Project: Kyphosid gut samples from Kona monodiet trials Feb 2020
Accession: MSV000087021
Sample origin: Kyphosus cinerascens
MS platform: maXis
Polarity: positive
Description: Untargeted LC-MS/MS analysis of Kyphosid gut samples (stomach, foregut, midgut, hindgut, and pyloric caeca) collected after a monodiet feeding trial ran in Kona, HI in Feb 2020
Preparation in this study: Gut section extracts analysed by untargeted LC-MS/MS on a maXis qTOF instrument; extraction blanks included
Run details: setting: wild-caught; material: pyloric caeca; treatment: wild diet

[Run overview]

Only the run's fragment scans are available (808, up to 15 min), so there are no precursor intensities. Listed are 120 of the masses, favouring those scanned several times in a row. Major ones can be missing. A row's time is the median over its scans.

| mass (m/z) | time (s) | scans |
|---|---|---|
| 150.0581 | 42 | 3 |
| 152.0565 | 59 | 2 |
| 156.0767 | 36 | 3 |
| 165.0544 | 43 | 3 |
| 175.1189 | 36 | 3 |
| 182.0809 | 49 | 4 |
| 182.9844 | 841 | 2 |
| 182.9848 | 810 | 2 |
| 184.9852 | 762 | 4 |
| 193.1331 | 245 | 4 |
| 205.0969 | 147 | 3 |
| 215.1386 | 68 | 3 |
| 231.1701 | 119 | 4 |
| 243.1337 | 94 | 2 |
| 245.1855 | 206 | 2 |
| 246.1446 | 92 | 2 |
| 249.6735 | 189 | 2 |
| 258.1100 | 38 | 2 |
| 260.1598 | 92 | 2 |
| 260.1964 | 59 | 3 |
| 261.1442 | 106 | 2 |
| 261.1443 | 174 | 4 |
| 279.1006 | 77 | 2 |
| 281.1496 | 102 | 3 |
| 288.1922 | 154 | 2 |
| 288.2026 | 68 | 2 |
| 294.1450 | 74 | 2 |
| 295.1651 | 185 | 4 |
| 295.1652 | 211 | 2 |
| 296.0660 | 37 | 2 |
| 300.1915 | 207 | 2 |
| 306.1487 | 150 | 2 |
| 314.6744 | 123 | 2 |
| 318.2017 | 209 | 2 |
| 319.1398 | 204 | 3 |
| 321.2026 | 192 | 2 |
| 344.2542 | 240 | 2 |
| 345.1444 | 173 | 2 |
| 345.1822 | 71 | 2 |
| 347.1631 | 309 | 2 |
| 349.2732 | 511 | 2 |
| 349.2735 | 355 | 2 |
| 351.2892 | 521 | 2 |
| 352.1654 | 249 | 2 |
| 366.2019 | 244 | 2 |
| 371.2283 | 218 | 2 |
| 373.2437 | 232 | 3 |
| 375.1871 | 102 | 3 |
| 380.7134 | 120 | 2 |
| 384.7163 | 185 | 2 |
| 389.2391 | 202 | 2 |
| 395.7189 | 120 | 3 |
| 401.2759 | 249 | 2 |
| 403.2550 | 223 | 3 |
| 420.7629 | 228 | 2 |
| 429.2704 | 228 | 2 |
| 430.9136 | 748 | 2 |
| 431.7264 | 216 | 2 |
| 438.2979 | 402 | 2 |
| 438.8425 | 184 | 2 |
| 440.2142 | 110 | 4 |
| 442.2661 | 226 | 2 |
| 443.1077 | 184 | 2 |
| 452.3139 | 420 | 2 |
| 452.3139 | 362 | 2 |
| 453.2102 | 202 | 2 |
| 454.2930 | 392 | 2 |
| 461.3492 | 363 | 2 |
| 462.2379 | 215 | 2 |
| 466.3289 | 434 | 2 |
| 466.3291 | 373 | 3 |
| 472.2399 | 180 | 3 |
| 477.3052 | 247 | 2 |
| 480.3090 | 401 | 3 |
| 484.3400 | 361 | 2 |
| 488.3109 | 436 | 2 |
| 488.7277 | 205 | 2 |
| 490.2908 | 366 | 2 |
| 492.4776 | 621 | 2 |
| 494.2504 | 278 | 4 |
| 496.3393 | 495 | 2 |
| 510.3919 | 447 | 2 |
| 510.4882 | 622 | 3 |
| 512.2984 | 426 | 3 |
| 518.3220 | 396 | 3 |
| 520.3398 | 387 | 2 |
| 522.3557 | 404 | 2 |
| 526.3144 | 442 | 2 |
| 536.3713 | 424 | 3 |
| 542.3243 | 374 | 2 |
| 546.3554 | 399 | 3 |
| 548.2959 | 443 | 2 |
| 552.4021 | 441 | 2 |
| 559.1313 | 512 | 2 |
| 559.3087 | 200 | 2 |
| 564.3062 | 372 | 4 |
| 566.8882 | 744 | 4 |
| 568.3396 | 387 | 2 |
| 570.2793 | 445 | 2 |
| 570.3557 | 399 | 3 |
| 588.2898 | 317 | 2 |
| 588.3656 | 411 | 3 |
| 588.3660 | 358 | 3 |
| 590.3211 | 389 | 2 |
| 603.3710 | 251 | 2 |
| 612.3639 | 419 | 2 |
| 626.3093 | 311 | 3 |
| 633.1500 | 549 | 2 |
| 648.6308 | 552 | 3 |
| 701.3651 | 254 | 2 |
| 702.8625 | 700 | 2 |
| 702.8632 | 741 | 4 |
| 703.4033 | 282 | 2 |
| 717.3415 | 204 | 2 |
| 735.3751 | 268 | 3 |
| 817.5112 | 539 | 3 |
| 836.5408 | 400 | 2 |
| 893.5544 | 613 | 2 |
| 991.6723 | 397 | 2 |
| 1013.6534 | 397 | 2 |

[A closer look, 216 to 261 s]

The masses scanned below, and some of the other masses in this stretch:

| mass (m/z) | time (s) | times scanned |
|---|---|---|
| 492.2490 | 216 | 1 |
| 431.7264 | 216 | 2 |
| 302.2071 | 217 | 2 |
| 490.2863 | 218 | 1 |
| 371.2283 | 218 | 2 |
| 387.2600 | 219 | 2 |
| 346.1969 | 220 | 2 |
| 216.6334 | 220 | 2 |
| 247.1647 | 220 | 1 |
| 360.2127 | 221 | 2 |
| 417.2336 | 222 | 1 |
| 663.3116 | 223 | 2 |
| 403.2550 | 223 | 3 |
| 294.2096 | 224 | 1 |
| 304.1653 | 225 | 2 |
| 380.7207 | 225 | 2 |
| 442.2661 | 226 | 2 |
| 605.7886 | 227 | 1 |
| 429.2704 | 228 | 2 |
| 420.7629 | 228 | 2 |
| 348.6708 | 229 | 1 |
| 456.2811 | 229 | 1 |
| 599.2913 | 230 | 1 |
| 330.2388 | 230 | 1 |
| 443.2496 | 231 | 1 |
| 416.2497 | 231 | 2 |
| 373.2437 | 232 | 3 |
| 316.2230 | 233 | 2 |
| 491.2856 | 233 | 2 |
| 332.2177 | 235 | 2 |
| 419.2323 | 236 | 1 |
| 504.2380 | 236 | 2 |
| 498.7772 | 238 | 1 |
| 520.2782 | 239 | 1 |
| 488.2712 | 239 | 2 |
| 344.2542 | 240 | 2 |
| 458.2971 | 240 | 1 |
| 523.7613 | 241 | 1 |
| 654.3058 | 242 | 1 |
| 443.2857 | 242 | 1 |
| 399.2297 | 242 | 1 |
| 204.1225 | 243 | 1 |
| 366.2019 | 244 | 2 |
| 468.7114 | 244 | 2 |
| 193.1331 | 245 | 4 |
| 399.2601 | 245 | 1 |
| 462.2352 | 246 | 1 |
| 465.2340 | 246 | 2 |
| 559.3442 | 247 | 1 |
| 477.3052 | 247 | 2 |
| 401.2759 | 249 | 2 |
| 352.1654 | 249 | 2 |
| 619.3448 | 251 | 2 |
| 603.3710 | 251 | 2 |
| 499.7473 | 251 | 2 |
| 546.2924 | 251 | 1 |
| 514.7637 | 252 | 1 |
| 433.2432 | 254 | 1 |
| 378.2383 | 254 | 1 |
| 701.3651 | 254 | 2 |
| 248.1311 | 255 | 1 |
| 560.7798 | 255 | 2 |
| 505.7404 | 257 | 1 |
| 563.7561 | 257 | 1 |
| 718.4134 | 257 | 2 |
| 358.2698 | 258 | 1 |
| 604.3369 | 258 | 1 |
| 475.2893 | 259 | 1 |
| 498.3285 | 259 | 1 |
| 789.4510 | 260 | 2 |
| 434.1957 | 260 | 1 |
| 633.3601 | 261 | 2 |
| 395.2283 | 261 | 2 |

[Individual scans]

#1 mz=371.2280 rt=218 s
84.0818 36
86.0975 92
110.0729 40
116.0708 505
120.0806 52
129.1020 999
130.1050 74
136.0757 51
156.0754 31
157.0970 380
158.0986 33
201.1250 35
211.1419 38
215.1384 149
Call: Ion C17H31N4O5+, likely [M+H]+ of C17H30N4O5; structure open.
Peak formulas, by exact mass: 215.1384 C10H19N2O3+ loss of C7H12N2O2; 157.0970 C7H13N2O2+; 136.0757 C8H10NO+; 116.0708 C5H10NO2+; 86.0975 C5H12N+
Chance of each structure for C17H30N4O5 [M+H]+: CC(C)C(NC(=O)CN)C(=O)NC(C(=O)N1CCCC1C(=O)O)C(C)C (in silico) (18%); not listed (82%)

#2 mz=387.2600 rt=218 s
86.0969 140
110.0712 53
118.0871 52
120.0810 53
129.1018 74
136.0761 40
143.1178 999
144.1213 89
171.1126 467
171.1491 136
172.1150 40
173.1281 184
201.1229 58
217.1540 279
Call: Ion C18H35N4O5+, likely [M+H]+ of C18H34N4O5; structure open. Class: Polypeptides.
Peak formulas, by exact mass: 217.1540 C10H21N2O3+ loss of C8H14N2O2; 201.1229 C9H17N2O3+ loss of C9H18N2O2; 173.1281 C8H17N2O2+; 171.1491 C9H19N2O+; 171.1126 C8H15N2O2+; 143.1178 C7H15N2O+; 118.0871 C5H12NO2+; 110.0712 C5H8N3+; 86.0969 C5H12N+
Chance of each structure for C18H34N4O5 [M+H]+: CC(N)C(=O)NC(C(=O)NC(C(=O)NC(C(=O)O)C(C)C)C(C)C)C(C)C (in silico) (4%); CCC(C)C(NC(=O)CN)C(=O)NC(C(=O)NC(C(=O)O)C(C)C)C(C)C (in silico) (3%); CC(C)CC(NC(=O)CN)C(=O)NC(C(=O)NC(C(=O)O)C(C)C)C(C)C (in silico) (3%); not listed (90%)

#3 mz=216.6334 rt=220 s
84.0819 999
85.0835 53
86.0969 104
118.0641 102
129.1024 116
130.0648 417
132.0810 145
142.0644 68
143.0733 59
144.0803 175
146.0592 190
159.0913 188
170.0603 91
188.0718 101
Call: Formula: undetermined. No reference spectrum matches.

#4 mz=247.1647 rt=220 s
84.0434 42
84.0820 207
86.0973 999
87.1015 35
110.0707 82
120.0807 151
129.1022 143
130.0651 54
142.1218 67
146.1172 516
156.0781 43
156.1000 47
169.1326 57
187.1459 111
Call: Ion C11H23N2O4+, likely [M+H]+ of C11H22N2O4; structure open. Class: Carboxylic acids and derivatives.
Peak formulas, by exact mass: 146.1172 C7H16NO2+ loss of C4H7NO2; 130.0651 C9H8N+; 86.0973 C5H12N+ loss of C6H11NO4

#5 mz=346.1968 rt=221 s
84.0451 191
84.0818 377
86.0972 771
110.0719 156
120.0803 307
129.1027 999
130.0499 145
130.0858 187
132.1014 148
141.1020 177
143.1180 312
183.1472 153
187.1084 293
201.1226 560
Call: Ion C15H28N3O6+, likely [M+H]+ of C15H27N3O6; structure open.
Peak formulas, by exact mass: 201.1226 C9H17N2O3+ loss of C6H11NO3; 187.1084 C8H15N2O3+ loss of C7H13NO3; 143.1180 C7H15N2O+; 141.1020 C7H13N2O+; 132.1014 C6H14NO2+; 130.0858 C6H12NO2+; 130.0499 C5H8NO3+; 110.0719 C5H8N3+; 86.0972 C5H12N+; 84.0818 C5H10N+; 84.0451 C4H6NO+
Chance of each structure for C15H27N3O6 [M+H]+: Leu-Asp-Val, CC(C)CC(N)C(=O)NC(CC(=O)O)C(=O)NC(C(=O)O)C(C)C (6%); Asp-Ile-Val, CCC(C)C(NC(=O)C(N)CC(=O)O)C(=O)NC(C(=O)O)C(C)C (4%); Val-Asp-Ile, CCC(C)C(NC(=O)C(CC(=O)O)NC(=O)C(N)C(C)C)C(=O)O (4%); not listed (86%)

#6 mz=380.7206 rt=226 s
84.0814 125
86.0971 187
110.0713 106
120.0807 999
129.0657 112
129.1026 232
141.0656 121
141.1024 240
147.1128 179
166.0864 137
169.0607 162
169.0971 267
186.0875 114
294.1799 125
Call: Low-mass fragments fit 169.0971 C8H13N2O2+, 169.0607 C7H9N2O3+, 147.1128 C6H15N2O2+, 141.1024 C7H13N2O+, 141.0656 C6H9N2O2+, 129.0657 C5H9N2O2+, 110.0713 C5H8N3+, 86.0971 C5H12N+, 84.0814 C5H10N+. Often a marker: 86.0971 (leucine or isoleucine immonium); isomers are possible. Formula: undetermined. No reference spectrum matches.

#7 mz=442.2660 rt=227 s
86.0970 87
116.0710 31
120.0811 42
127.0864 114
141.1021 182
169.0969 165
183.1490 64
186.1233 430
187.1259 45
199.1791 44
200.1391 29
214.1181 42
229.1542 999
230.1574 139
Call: Ion C20H36N5O6+, likely [M+H]+ of C20H35N5O6; structure open.
Peak formulas, by exact mass: 229.1542 C11H21N2O3+; 214.1181 C9H16N3O3+; 186.1233 C8H16N3O2+; 183.1490 C10H19N2O+; 169.0969 C8H13N2O2+; 141.1021 C7H13N2O+; 127.0864 C6H11N2O+; 86.0970 C5H12N+
Chance of each structure for C20H35N5O6 [M+H]+: CCC(C)C(NC(=O)C1CCCN1C(=O)C(NC(=O)C(N)CC(N)=O)C(C)C)C(=O)O (in silico) (12%); CC(C)CC(NC(=O)C1CCCN1C(=O)C(NC(=O)C(N)CC(N)=O)C(C)C)C(=O)O (in silico) (6%); not listed (82%)

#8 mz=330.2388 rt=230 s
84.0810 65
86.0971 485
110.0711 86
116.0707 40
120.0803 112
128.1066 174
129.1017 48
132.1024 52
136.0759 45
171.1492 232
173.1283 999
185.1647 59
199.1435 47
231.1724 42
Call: Ion C16H32N3O4+, likely [M+H]+ of C16H31N3O4; structure open.
Peak formulas, by exact mass: 199.1435 C10H19N2O2+ loss of C6H13NO2; 185.1647 C10H21N2O+ loss of C6H11NO3; 173.1283 C8H17N2O2+ loss of C8H15NO2; 171.1492 C9H19N2O+ loss of C7H13NO3; 136.0759 C8H10NO+; 132.1024 C6H14NO2+ loss of C10H18N2O2; 128.1066 C7H14NO+; 110.0711 C5H8N3+; 86.0971 C5H12N+; 84.0810 C5H10N+

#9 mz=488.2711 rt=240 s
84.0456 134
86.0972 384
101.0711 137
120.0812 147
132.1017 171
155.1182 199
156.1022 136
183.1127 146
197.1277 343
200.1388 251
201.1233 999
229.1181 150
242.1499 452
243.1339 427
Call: Ion C21H38N5O8+, likely [M+H]+ of C21H37N5O8; structure open.
Peak formulas, by exact mass: 243.1339 C11H19N2O4+; 242.1499 C11H20N3O3+; 229.1181 C10H17N2O4+; 201.1233 C9H17N2O3+; 200.1388 C9H18N3O2+; 197.1277 C8H15N5O+•; 183.1127 C9H15N2O2+; 156.1022 C8H14NO2+; 155.1182 C8H15N2O+; 132.1017 C6H14NO2+; 101.0711 C4H9N2O+; 86.0972 C5H12N+

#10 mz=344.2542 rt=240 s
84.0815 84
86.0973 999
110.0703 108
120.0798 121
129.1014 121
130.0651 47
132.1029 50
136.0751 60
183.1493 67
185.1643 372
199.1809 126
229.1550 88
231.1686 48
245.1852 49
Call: Ion C17H34N3O4+, likely [M+H]+ of C17H33N3O4; structure open. Class: Polypeptides.
Peak formulas, by exact mass: 229.1550 C11H21N2O3+ loss of C6H13NO; 199.1809 C11H23N2O+ loss of C6H11NO3; 185.1643 C10H21N2O+ loss of C7H13NO3; 183.1493 C10H19N2O+ loss of C7H15NO3; 136.0751 C8H10NO+; 132.1029 C6H14NO2+; 130.0651 C9H8N+; 86.0973 C5H12N+; 84.0815 C5H10N+

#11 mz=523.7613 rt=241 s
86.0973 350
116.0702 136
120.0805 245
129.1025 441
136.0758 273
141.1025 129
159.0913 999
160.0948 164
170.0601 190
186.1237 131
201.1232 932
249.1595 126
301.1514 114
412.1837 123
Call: Low-mass fragments fit 159.0913 C10H11N2+, 141.1025 C7H13N2O+, 136.0758 C8H10NO+, 116.0702 C5H10NO2+. Often a marker: 159.0913 (tryptophan immonium), 136.0758 (tyrosine immonium); isomers are possible. Formula: undetermined. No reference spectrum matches.

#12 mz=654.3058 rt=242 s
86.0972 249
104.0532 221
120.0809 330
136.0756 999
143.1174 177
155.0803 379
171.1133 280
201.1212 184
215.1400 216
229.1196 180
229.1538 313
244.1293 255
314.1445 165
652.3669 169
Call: Low-mass fragments fit 171.1133 C8H15N2O2+, 136.0756 C8H10NO+, 86.0972 C5H12N+. Often a marker: 136.0756 (tyrosine immonium), 86.0972 (leucine or isoleucine immonium); isomers are possible. Formula: undetermined. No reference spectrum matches.

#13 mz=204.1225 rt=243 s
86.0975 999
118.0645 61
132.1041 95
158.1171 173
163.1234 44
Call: Composition C9H18NO4+; not identified further. Class: Carboxylic acids and derivatives.
Peak formulas, by exact mass: 158.1171 C8H16NO2+ loss of CH2O2; 118.0645 C8H8N+; 86.0975 C5H12N+ loss of C4H6O4

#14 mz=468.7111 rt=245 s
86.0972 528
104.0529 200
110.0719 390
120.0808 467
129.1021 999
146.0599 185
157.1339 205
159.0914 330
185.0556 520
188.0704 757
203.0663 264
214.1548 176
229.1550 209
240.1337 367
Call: Low-mass fragments fit 159.0914 C10H11N2+, 157.1339 C8H17N2O+, 86.0972 C5H12N+. Often a marker: 159.0914 (tryptophan immonium), 86.0972 (leucine or isoleucine immonium); isomers are possible. Formula: undetermined. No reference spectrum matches.

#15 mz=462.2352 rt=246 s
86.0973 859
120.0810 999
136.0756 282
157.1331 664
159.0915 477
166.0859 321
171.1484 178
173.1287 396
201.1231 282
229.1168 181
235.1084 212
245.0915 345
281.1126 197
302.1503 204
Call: Low-mass fragments fit 173.1287 C8H17N2O2+, 159.0915 C10H11N2+, 136.0756 C8H10NO+. Often a marker: 159.0915 (tryptophan immonium), 136.0756 (tyrosine immonium); isomers are possible. Formula: undetermined. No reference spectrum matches.

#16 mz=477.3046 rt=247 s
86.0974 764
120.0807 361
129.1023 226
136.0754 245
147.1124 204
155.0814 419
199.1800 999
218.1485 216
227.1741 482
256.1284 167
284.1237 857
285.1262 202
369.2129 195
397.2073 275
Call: Low-mass fragments fit 155.0814 C7H11N2O2+, 147.1124 C6H15N2O2+. Formula: undetermined. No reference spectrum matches.

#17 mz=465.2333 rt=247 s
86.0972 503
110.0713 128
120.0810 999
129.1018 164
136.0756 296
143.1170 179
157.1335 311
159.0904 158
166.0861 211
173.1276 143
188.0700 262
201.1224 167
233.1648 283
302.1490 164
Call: Ion C22H33N4O7+, likely [M+H]+ of C22H32N4O7; structure open.
Peak formulas, by exact mass: 233.1648 C14H21N2O+; 188.0700 C11H10NO2+; 166.0861 C9H12NO2+; 157.1335 C8H17N2O+; 136.0756 C8H10NO+; 110.0713 C5H8N3+; 86.0972 C5H12N+
Chance of each structure for C22H32N4O7 [M+H]+: CC(C)CC(NC(=O)C(C)N)C(=O)NC(CC(=O)O)C(=O)NC(Cc1ccccc1)C(=O)O (in silico) (13%); CCC(C)C(NC(=O)C(C)N)C(=O)NC(CC(=O)O)C(=O)NC(Cc1ccccc1)C(=O)O (in silico) (3%); not listed (84%)

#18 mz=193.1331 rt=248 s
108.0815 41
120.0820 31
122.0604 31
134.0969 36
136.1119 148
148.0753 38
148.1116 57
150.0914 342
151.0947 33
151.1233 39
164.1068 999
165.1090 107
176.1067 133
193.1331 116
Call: Ion C11H17N2O+, likely [M+H]+ of C11H16N2O; structure open.
Peak formulas, by exact mass: 193.1331 C11H17N2O+ (precursor); 176.1067 C11H14NO+ loss of NH3; 164.1068 C10H14NO+ loss of CH3N; 150.0914 C9H12NO+ loss of C2H5N; 148.1116 C10H14N+ loss of CH3NO; 136.1119 C9H14N+ loss of C2H3NO; 108.0815 C7H10N+ loss of C4H7NO

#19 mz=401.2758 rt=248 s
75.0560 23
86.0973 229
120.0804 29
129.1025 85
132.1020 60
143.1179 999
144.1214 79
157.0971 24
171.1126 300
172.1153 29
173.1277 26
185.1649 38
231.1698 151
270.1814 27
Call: Ion C19H37N4O5+, likely [M+H]+ of C19H36N4O5; structure open.
Peak formulas, by exact mass: 231.1698 C11H23N2O3+ loss of C8H14N2O2; 171.1126 C8H15N2O2+; 143.1179 C7H15N2O+; 132.1020 C6H14NO2+; 86.0973 C5H12N+

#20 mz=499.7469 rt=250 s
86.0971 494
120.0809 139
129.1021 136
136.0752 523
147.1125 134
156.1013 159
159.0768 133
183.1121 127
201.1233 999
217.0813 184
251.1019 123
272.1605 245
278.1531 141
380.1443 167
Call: Low-mass fragments fit 159.0768 C6H11N2O3+, 147.1125 C6H15N2O2+, 86.0971 C5H12N+. Often a marker: 86.0971 (leucine or isoleucine immonium); isomers are possible. Formula: undetermined. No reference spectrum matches.

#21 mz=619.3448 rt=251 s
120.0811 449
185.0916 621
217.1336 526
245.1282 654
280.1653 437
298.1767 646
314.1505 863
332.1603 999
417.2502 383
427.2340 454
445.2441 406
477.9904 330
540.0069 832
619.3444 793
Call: Ion C30H47N6O8+, likely [M+H]+ of C30H46N6O8; structure open. Class: Polypeptides.
Peak formulas, by exact mass: 619.3444 C30H47N6O8+ (precursor); 445.2441 C23H33N4O5+ loss of C7H14N2O3; 332.1603 C17H22N3O4+; 314.1505 C17H20N3O3+; 298.1767 C14H24N3O4+; 280.1653 C14H22N3O3+; 245.1282 C14H17N2O2+; 217.1336 C13H17N2O+; 185.0916 C8H13N2O3+
Chance of each structure for C30H46N6O8 [M+H]+: CC(C)CC(NC(=O)C(CO)NC(=O)C1CCCN1C(=O)C(N)Cc1ccccc1)C(=O)NC(C(=O)NCC(=O)O)C(C)C (in silico) (9%); CCC(C)C(NC(=O)C(CO)NC(=O)C1CCCN1C(=O)C(N)Cc1ccccc1)C(=O)NC(C(=O)NCC(=O)O)C(C)C (in silico) (8%); not listed (83%)

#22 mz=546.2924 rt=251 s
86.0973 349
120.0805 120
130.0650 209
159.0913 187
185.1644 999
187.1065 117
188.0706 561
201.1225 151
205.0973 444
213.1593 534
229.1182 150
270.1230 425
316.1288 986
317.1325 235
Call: Ion C27H40N5O7+, likely [M+H]+ of C27H39N5O7; structure open. Class: Polypeptides.
Peak formulas, by exact mass: 316.1288 C16H18N3O4+; 270.1230 C15H16N3O2+; 229.1182 C10H17N2O4+; 213.1593 C11H21N2O2+; 205.0973 C11H13N2O2+; 188.0706 C11H10NO2+; 185.1644 C10H21N2O+; 159.0913 C10H11N2+; 130.0650 C9H8N+; 86.0973 C5H12N+
Chance of each structure for C27H39N5O7 [M+H]+: CC(C)CC(N)C(=O)NC(C(=O)NC(CCC(=O)O)C(=O)NC(Cc1c[nH]c2ccccc12)C(=O)O)C(C)C (in silico) (7%); CCC(C)C(N)C(=O)NC(C(=O)NC(CCC(=O)O)C(=O)NC(Cc1c[nH]c2ccccc12)C(=O)O)C(C)C (in silico) (6%); not listed (87%)

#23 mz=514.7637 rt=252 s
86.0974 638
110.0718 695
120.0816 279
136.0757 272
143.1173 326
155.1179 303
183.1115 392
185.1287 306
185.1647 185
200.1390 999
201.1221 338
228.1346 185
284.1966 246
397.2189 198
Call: Low-mass fragments fit 155.1179 C8H15N2O+, 136.0757 C8H10NO+. Often a marker: 136.0757 (tyrosine immonium); isomers are possible. Formula: undetermined. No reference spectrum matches.

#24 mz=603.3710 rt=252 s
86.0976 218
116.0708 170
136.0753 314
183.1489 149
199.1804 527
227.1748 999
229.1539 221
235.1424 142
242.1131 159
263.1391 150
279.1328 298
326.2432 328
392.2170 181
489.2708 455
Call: Ion C27H51N6O9+, likely [M+H]+ of C27H50N6O9; structure open. This scan alone may not settle the call.
Peak formulas, by exact mass: 489.2708 C25H37N4O6+; 279.1328 C12H17N5O3+•; 263.1391 C14H19N2O3+; 242.1131 C10H16N3O4+; 227.1748 C12H23N2O2+; 199.1804 C11H23N2O+; 183.1489 C10H19N2O+; 136.0753 C8H10NO+; 116.0708 C5H10NO2+

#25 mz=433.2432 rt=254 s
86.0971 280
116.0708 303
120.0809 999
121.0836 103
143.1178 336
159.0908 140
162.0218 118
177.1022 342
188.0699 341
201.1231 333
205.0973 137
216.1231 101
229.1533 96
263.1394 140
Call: Ion C22H33N4O5+, likely [M+H]+ of C22H32N4O5; structure open.
Peak formulas, by exact mass: 263.1394 C14H19N2O3+ loss of C8H14N2O2; 216.1231 C10H18NO4+; 205.0973 C11H13N2O2+; 201.1231 C9H17N2O3+; 177.1022 C10H13N2O+; 143.1178 C7H15N2O+; 116.0708 C5H10NO2+; 86.0971 C5H12N+
Chance of each structure for C22H32N4O5 [M+H]+: CC(C)CC(NC(=O)CN)C(=O)NC(Cc1ccccc1)C(=O)N1CCCC1C(=O)O (in silico) (11%); CCC(C)C(NC(=O)CN)C(=O)NC(Cc1ccccc1)C(=O)N1CCCC1C(=O)O (in silico) (5%); not listed (84%)

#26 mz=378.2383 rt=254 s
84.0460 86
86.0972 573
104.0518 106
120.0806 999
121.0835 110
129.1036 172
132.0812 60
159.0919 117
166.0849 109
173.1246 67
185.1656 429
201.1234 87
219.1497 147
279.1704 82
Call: Tentatively Val-Leu-Phe, CC(C)CC(NC(=O)C(N)C(C)C)C(=O)NC(Cc1ccccc1)C(=O)O or a related isomer (C20H31N3O4, [M+H]+). Class: Polypeptides.
Peak formulas, by exact mass: 279.1704 C15H23N2O3+ loss of C5H9NO; 219.1497 C13H19N2O+ loss of C7H13NO3; 201.1234 C9H17N2O3+ loss of C11H15NO; 185.1656 C10H21N2O+ loss of C10H11NO3; 159.0919 C10H11N2+; 132.0812 C9H10N+; 86.0972 C5H12N+

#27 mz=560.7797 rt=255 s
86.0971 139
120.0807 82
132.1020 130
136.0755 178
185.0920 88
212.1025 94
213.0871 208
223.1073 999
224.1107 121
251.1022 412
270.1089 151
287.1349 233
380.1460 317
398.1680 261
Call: Low-mass fragments fit 136.0755 C8H10NO+, 132.1020 C6H14NO2+, 86.0971 C5H12N+. Often a marker: 136.0755 (tyrosine immonium); isomers are possible. Formula: undetermined. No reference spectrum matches.

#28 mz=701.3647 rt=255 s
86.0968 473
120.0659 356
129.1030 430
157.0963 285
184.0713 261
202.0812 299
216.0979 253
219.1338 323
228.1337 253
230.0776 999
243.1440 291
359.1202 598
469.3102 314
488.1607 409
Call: Low-mass fragments fit 86.0968 C5H12N+. Formula: undetermined. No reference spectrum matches.

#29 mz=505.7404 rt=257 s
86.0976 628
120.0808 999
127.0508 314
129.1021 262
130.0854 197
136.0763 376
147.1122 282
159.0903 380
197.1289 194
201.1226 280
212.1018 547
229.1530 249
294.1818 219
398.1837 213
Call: Low-mass fragments fit 136.0763 C8H10NO+, 127.0508 C5H7N2O2+. Often a marker: 136.0763 (tyrosine immonium); isomers are possible. Formula: undetermined. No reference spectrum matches.

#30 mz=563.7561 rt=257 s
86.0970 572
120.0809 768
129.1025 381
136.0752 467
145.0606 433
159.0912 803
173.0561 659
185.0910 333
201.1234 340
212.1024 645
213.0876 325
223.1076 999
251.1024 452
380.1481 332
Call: Low-mass fragments fit 173.0561 C6H9N2O4+, 145.0606 C5H9N2O3+, 86.0970 C5H12N+. Often a marker: 86.0970 (leucine or isoleucine immonium); isomers are possible. Formula: undetermined. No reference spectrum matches.

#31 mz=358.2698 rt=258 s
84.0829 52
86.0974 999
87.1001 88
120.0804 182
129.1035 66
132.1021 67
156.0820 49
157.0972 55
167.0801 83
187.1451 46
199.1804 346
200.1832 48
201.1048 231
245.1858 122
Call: Ion C18H36N3O4+, likely [M+H]+ of C18H35N3O4; structure open. This scan alone may not settle the call.
Peak formulas, by exact mass: 245.1858 C12H25N2O3+ loss of C6H11NO; 199.1804 C11H23N2O+ loss of C7H13NO3; 187.1451 C9H19N2O2+ loss of C9H17NO2; 157.0972 C7H13N2O2+; 132.1021 C6H14NO2+; 86.0974 C5H12N+
Chance of each structure for C18H35N3O4 [M+H]+: Leu-leu-leu, CC(C)CC(N)C(=O)NC(CC(C)C)C(=O)NC(CC(C)C)C(=O)O (13%); Ile-Ile-Ile, CCC(C)C(N)C(=O)NC(C(=O)NC(C(=O)O)C(C)CC)C(C)CC (3%); not listed (84%)

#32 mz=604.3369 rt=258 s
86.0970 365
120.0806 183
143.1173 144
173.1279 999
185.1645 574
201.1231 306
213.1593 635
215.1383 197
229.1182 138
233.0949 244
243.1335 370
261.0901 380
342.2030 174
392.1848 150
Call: Ion C27H50N5O8S+, likely [M+H]+ of C27H49N5O8S; structure open.
Peak formulas, by exact mass: 392.1848 C16H30N3O6S+; 342.2030 C16H28N3O5+; 243.1335 C11H19N2O4+; 229.1182 C10H17N2O4+; 213.1593 C11H21N2O2+; 201.1231 C9H17N2O3+; 185.1645 C10H21N2O+; 173.1279 C8H17N2O2+; 143.1173 C7H15N2O+; 86.0970 C5H12N+

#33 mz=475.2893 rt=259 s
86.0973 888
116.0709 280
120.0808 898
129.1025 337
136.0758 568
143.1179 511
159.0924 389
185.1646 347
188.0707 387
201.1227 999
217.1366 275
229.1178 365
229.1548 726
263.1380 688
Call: Best ion formula, uncertain: C25H39N4O5+.
Peak formulas, by exact mass: 229.1548 C11H21N2O3+; 229.1178 C10H17N2O4+; 201.1227 C9H17N2O3+; 188.0707 C11H10NO2+; 185.1646 C10H21N2O+; 159.0924 C10H11N2+; 143.1179 C7H15N2O+; 136.0758 C8H10NO+; 116.0709 C5H10NO2+; 86.0973 C5H12N+

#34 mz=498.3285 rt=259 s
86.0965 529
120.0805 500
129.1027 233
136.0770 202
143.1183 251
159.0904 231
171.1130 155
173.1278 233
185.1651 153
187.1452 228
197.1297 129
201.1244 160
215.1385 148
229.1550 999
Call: Best ion formula, uncertain: C24H44N5O6+.
Peak formulas, by exact mass: 229.1550 C11H21N2O3+; 215.1385 C10H19N2O3+; 201.1244 C9H17N2O3+; 197.1297 C10H17N2O2+; 187.1452 C9H19N2O2+; 185.1651 C10H21N2O+; 173.1278 C8H17N2O2+; 171.1130 C8H15N2O2+; 143.1183 C7H15N2O+; 86.0965 C5H12N+

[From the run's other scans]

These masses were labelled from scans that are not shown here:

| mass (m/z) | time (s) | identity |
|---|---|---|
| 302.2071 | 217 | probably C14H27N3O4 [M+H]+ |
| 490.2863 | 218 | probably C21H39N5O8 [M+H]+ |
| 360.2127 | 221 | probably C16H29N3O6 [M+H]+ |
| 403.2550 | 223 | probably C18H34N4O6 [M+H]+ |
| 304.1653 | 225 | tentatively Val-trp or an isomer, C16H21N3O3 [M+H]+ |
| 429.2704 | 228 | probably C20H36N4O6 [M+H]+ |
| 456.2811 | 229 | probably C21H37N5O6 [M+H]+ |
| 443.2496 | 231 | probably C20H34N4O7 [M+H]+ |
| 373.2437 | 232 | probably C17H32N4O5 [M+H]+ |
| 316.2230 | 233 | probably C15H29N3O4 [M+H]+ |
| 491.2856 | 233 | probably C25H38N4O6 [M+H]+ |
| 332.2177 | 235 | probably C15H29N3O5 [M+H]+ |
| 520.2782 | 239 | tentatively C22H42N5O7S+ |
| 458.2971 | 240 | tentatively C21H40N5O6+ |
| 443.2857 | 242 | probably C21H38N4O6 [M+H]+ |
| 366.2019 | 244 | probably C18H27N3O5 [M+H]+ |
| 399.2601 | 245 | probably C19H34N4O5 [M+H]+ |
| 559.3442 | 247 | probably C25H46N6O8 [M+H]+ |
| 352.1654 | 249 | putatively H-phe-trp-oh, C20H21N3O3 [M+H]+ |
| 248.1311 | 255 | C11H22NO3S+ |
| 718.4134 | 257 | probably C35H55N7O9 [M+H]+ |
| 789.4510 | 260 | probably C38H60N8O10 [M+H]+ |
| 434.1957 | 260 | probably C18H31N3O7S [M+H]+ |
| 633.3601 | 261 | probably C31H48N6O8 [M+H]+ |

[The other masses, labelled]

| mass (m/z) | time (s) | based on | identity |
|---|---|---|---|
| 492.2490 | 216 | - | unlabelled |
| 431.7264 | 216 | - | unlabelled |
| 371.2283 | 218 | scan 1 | probably C17H30N4O5 [M+H]+ |
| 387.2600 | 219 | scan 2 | probably C18H34N4O5 [M+H]+ |
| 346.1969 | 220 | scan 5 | probably C15H27N3O6 [M+H]+ |
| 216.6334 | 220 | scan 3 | unlabelled |
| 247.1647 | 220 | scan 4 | probably C11H22N2O4 [M+H]+ |
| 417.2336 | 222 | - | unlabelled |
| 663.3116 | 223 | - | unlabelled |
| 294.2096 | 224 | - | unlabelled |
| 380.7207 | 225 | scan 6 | unlabelled |
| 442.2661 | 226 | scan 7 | probably C20H35N5O6 [M+H]+ |
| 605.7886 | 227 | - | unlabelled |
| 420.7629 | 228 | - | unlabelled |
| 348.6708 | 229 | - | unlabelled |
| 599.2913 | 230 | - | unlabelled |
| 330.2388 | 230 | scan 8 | probably C16H31N3O4 [M+H]+ |
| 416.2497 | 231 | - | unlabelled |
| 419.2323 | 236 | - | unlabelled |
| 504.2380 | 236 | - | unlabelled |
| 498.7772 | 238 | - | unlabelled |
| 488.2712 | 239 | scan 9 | probably C21H37N5O8 [M+H]+ |
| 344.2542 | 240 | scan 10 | probably C17H33N3O4 [M+H]+ |
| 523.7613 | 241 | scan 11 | unlabelled |
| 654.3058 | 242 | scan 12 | unlabelled |
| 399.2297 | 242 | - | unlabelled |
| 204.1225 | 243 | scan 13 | C9H18NO4+ |
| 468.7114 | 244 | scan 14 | unlabelled |
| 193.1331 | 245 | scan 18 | probably C11H16N2O [M+H]+ |
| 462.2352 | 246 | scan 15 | unlabelled |
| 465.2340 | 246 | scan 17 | probably C22H32N4O7 [M+H]+ |
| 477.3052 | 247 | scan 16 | unlabelled |
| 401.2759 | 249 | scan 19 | probably C19H36N4O5 [M+H]+ |
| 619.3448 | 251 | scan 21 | probably C30H46N6O8 [M+H]+ |
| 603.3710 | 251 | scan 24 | probably C27H50N6O9 [M+H]+ |
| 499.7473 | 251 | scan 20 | unlabelled |
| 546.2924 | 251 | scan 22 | probably C27H39N5O7 [M+H]+ |
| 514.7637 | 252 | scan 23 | unlabelled |
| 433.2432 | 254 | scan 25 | probably C22H32N4O5 [M+H]+ |
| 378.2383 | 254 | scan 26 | tentatively Val-Leu-Phe or an isomer, C20H31N3O4 [M+H]+ |
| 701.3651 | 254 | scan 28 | unlabelled |
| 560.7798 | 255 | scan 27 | unlabelled |
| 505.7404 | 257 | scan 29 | unlabelled |
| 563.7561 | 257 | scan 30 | unlabelled |
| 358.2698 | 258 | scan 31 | probably C18H35N3O4 [M+H]+ |
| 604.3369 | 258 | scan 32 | probably C27H49N5O8S [M+H]+ |
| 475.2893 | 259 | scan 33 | tentatively C25H39N4O5+ |
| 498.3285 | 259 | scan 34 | tentatively C24H44N5O6+ |
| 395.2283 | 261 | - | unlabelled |